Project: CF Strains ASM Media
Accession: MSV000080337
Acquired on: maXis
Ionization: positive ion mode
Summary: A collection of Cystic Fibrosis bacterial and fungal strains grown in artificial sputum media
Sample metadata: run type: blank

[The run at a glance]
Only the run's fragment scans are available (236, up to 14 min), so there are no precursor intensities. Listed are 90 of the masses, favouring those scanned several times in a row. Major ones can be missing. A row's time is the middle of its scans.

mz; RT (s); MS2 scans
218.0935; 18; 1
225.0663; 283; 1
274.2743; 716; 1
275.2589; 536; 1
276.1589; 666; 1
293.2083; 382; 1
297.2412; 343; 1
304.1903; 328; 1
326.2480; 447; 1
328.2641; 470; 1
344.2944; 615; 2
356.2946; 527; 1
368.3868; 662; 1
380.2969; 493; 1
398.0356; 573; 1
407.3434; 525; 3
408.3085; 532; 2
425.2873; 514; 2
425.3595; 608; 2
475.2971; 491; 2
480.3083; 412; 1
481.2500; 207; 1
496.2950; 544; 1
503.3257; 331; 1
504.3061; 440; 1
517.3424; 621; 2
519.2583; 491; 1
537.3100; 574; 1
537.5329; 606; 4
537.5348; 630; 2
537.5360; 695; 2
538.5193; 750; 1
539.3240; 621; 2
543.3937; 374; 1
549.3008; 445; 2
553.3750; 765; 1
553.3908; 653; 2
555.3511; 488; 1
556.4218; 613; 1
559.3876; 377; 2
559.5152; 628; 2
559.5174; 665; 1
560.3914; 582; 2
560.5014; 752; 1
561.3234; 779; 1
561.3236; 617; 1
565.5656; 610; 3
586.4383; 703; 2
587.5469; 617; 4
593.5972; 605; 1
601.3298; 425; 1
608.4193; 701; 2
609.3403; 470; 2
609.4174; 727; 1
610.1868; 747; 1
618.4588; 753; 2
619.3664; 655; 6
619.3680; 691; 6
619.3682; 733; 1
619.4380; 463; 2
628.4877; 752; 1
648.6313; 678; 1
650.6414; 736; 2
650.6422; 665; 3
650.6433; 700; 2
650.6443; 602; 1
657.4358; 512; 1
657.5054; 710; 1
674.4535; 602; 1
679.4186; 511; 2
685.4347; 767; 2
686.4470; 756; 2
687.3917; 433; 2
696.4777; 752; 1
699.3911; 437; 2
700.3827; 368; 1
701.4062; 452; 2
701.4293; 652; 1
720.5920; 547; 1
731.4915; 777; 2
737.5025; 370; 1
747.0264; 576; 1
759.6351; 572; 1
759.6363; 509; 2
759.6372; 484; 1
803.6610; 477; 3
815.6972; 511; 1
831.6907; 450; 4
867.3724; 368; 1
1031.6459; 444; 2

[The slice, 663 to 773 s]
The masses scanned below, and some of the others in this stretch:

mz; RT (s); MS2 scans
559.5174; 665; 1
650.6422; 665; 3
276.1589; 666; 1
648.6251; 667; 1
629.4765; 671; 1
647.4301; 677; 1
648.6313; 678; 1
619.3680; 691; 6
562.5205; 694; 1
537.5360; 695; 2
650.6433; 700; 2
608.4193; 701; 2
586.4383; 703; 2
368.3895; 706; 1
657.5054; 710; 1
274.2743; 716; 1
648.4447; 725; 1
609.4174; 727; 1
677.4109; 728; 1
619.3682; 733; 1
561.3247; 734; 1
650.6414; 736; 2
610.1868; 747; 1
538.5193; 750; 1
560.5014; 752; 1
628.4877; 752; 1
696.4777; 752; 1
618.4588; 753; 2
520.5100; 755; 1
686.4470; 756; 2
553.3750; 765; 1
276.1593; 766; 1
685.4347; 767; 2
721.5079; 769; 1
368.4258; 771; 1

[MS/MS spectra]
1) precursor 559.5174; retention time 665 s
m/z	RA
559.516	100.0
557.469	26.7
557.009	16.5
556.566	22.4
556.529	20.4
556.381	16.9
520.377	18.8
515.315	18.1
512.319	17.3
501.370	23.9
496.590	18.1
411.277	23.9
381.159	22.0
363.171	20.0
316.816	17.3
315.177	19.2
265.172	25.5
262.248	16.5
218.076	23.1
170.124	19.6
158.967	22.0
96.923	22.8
Best ion formula, uncertain: C34H68N2NaO2+. This ion alone may not settle the call. Much of the strong signal is not assigned to this ion.

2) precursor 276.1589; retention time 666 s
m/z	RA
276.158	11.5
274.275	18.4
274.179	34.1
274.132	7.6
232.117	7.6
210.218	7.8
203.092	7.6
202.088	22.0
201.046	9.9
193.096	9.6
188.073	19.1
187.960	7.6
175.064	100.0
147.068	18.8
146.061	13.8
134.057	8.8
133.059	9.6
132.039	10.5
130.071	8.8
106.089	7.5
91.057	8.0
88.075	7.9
Likely formula C16H21NO3 ([M+H]+, ion C16H22NO3+). Confidence 0.84. Likely class: Quinolines and derivatives.
Structure candidates for C16H21NO3 [M+H]+, most likely first:
- 3-hydroxy-2-(7-hydroxyheptyl)-1H-quinolin-4-one, OCCCCCCCc1nc2ccccc2c(O)c1O (in silico) 0.11
- not listed 0.89
Peak assignments:
- 276.158 = precursor
- 146.061 = C9H8NO+
- 88.075 = C4H10NO+

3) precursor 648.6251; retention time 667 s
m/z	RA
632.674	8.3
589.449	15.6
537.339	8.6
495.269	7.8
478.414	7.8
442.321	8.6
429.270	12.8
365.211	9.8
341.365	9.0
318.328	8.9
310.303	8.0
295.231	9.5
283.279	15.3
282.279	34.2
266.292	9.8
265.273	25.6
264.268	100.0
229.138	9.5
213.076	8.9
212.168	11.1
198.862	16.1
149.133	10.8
Likely the lipid Cer 42:2;O2 (C42H81NO3, [M+H]+). Confidence 0.75.
Peak assignments:
- 282.279 = C18H36NO+
- 264.268 = C18H34N+
- 149.133 = C11H17+

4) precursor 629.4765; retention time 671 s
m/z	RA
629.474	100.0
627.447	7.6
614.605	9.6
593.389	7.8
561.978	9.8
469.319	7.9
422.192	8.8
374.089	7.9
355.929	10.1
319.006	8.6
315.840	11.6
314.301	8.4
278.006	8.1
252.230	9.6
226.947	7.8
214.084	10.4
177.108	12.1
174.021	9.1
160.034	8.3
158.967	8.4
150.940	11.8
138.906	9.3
Best ion formula, uncertain: C37H66NaO6+. A better scan would help confirm this.

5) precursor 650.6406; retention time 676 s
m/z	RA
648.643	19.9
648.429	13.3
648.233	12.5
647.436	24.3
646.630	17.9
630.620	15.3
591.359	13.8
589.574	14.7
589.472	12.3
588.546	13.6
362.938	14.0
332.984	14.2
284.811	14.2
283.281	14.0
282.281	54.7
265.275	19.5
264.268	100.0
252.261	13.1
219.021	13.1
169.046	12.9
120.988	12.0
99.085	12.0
Tentatively the lipid Cer 42:1;O2 (C42H83NO3, [M+H]+). Much of the strong signal is not assigned to this ion.

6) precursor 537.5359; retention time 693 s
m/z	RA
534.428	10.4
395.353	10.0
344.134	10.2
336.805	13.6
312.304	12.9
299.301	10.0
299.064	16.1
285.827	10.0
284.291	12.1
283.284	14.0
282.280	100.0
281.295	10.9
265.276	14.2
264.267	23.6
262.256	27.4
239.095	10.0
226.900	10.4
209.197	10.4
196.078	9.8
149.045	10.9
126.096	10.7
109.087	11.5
Best ion formula, uncertain: C34H69N2O2+. A better scan would help confirm this. Confidence 0.80.
Structure candidates for C34H68N2O2 [M+H]+, most likely first:
- N-[2-(hexadecanoylamino)ethyl]hexadecanamide, CCCCCCCCCCCCCCCC(=O)NCCNC(=O)CCCCCCCCCCCCCCC 0.26
- not listed 0.74
Peak assignments:
- 282.280 = C18H36NO+
- 281.295 = C18H37N2+
- 264.267 = C18H34N+

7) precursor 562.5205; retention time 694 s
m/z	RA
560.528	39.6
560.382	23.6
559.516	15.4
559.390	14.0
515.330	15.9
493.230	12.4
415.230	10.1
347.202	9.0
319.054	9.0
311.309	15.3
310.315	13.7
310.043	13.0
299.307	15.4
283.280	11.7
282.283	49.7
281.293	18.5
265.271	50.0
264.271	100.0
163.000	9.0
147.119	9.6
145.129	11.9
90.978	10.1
Best ion formula, uncertain: C36H68NO3+. Much of the strong signal is not assigned to this ion.

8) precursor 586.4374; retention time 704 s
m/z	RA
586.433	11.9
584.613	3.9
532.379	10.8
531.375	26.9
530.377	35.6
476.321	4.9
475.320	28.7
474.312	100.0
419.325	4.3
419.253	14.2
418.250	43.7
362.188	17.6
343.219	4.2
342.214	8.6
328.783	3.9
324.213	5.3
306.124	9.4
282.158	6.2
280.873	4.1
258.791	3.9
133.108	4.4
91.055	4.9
Likely formula C36H60NO3P ([M+H]+, ion C36H61NO3P+). Confidence 0.79. Likely class: Benzene and substituted derivatives.
Structure candidates for C36H60NO3P [M+H]+, most likely first:
- CCCCN(CCCC)P(=O)(Oc1ccc(C(C)(C)C)cc1C(C)(C)C)Oc1ccc(C(C)(C)C)cc1C(C)(C)C (in silico) 0.11
- CC(C)(C)c1cc(C(C)(C)C)c(OP(N)(=O)Oc2c(C(C)(C)C)cc(C(C)(C)C)cc2C(C)(C)C)c(C(C)(C)C)c1 (in silico) 0.03
- not listed 0.86
Peak assignments:
- 586.433 = precursor
- 530.377 = C32H53NO3P+ (C4H8 lost)
- 474.312 = C28H45NO3P+
- 418.250 = C24H37NO3P+
- 362.188 = C20H29NO3P+
- 306.124 = C16H21NO3P+
- 91.055 = C7H7+

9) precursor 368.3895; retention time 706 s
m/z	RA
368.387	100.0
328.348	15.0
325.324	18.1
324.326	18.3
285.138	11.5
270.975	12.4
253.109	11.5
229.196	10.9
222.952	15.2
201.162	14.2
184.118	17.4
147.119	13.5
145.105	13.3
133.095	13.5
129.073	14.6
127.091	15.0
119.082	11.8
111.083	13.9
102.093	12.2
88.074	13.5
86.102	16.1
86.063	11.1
Best ion formula, uncertain: C24H50NO+. A better scan would help confirm this. Much of the strong signal is not assigned to this ion.

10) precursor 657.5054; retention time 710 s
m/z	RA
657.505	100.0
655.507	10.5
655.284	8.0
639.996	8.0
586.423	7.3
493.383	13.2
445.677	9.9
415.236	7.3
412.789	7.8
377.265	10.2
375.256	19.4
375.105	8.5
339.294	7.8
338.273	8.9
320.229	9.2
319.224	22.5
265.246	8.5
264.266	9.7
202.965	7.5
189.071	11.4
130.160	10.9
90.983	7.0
Best ion formula, uncertain: C39H70NaO6+. A better scan would help confirm this.

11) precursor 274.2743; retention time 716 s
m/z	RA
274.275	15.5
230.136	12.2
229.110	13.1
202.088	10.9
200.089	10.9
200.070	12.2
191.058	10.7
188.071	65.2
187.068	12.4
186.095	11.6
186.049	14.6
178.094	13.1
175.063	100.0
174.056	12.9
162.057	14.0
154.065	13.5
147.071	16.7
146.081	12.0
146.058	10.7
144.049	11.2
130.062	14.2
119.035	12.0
Best ion formula, uncertain: C16H36NO2+. Much of the strong signal is not assigned to this ion.

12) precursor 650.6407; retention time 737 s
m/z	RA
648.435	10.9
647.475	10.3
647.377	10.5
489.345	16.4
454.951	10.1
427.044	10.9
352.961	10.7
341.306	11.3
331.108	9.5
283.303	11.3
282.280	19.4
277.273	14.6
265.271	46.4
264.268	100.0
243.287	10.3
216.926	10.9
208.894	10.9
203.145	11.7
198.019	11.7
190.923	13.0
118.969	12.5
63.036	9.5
Likely the lipid Cer 42:1;O2 (C42H83NO3, [M+H]+). Much of the strong signal is not assigned to this ion.

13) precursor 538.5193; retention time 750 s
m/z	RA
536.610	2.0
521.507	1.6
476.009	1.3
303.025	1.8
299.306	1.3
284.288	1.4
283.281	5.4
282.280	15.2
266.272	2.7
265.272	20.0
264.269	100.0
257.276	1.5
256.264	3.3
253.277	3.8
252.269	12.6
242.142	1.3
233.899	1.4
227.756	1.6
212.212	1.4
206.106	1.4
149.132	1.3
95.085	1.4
Lipid: Cer 18:1;O2/16:0 (C34H67NO3, [M+H]+).
Peak assignments:
- 282.280 = C18H36NO+
- 264.269 = C18H34N+
- 252.269 = C17H34N+

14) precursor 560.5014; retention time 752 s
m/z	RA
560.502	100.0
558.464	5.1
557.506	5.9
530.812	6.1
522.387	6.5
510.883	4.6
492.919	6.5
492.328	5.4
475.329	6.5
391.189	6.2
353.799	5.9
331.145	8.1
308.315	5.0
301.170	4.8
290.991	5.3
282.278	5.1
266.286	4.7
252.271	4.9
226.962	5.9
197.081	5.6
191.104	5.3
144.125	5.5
Elutes with scan 13, and the two masses fit one molecule, C34H67NO3, as [M+H]+ there and [M+Na]+ here. That would make the ion C34H67NNaO3+.

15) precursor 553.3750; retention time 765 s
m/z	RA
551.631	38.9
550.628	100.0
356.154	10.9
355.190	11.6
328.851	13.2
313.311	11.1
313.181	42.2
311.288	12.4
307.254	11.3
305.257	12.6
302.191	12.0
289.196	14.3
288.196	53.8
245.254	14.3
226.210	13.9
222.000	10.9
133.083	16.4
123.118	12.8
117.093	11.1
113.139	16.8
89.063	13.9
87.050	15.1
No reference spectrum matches. No formula scored well. Fragments with one fitting formula: 123.118 C9H15+.

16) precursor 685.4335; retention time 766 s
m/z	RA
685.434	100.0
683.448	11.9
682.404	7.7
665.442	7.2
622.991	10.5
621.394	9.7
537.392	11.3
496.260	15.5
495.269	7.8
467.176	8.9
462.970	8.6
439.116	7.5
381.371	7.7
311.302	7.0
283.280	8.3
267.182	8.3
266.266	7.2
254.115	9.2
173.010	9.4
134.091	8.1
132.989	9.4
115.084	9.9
Ion formula C42H63NaO4P+; adduct and structure open. This ion alone may not settle the call.

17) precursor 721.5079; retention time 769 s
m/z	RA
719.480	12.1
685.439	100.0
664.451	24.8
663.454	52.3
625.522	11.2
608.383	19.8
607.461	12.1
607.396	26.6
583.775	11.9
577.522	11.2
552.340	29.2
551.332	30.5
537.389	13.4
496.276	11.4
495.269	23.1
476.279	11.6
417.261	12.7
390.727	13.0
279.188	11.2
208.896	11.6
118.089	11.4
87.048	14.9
Best ion formula, uncertain: C44H70N2O4P+. This ion alone may not settle the call. Confidence 0.78.
Peak assignments:
- 664.451 = C41H63NO4P+ (C3H7N lost)
- 663.454 = C42H64O4P+ (C2H6N2 lost)
- 608.383 = C37H55NO4P+
- 551.332 = C34H48O4P+
- 495.269 = C30H40O4P+

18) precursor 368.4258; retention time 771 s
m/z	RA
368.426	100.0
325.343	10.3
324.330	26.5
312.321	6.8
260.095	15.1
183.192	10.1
Best ion formula, uncertain: C25H54N+.

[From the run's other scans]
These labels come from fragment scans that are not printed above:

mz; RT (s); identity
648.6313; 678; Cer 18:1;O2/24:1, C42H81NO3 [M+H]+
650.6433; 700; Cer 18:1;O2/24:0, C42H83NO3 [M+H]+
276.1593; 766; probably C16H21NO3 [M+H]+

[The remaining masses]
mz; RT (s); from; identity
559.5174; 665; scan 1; tentatively C34H68N2NaO2+ (the spectrum may be mixed)
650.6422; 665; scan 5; tentatively Cer 42:1;O2, C42H83NO3 [M+H]+ (the spectrum may be mixed)
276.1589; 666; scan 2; probably C16H21NO3 [M+H]+
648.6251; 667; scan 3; likely Cer 42:2;O2, C42H81NO3 [M+H]+
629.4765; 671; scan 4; tentatively C37H66NaO6+
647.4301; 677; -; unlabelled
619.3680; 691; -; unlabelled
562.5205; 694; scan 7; tentatively C36H68NO3+ (the spectrum may be mixed)
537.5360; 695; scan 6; tentatively C34H69N2O2+
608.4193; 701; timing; probably [M+Na]+ of the molecule that gives 586.4383 (C36H60NO3P)
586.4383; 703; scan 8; probably C36H60NO3P [M+H]+
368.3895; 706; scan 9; tentatively C24H50NO+ (the spectrum may be mixed)
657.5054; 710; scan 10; tentatively C39H70NaO6+
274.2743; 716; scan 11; tentatively C16H36NO2+ (the spectrum may be mixed)
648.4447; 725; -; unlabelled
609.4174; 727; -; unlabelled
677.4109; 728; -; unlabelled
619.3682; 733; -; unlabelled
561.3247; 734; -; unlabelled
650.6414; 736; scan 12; likely Cer 42:1;O2, C42H83NO3 [M+H]+ (the spectrum may be mixed)
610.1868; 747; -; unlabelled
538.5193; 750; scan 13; Cer 18:1;O2/16:0, C34H67NO3 [M+H]+
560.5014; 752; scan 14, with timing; probably [M+Na]+ of the molecule that gives 538.5193 (Cer 18:1;O2/16:0)
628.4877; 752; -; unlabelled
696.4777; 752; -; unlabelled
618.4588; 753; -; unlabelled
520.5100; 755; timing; probably [M+H-H2O]+ of the molecule that gives 538.5193 (Cer 18:1;O2/16:0)
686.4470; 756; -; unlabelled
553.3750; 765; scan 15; unlabelled
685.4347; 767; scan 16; probably C42H63NaO4P+
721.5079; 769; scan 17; tentatively C44H70N2O4P+
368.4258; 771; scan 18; tentatively C25H54N+

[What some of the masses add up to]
- At 703 s, 2 masses probably come from one molecule, C36H60NO3P: 586.4383 [M+H]+ and 608.4193 [M+Na]+.
- At 750 s, 3 masses probably come from one molecule, Cer 18:1;O2/16:0 (C34H67NO3): 538.5193 [M+H]+, 560.5014 [M+Na]+ and 520.5100 [M+H-H2O]+.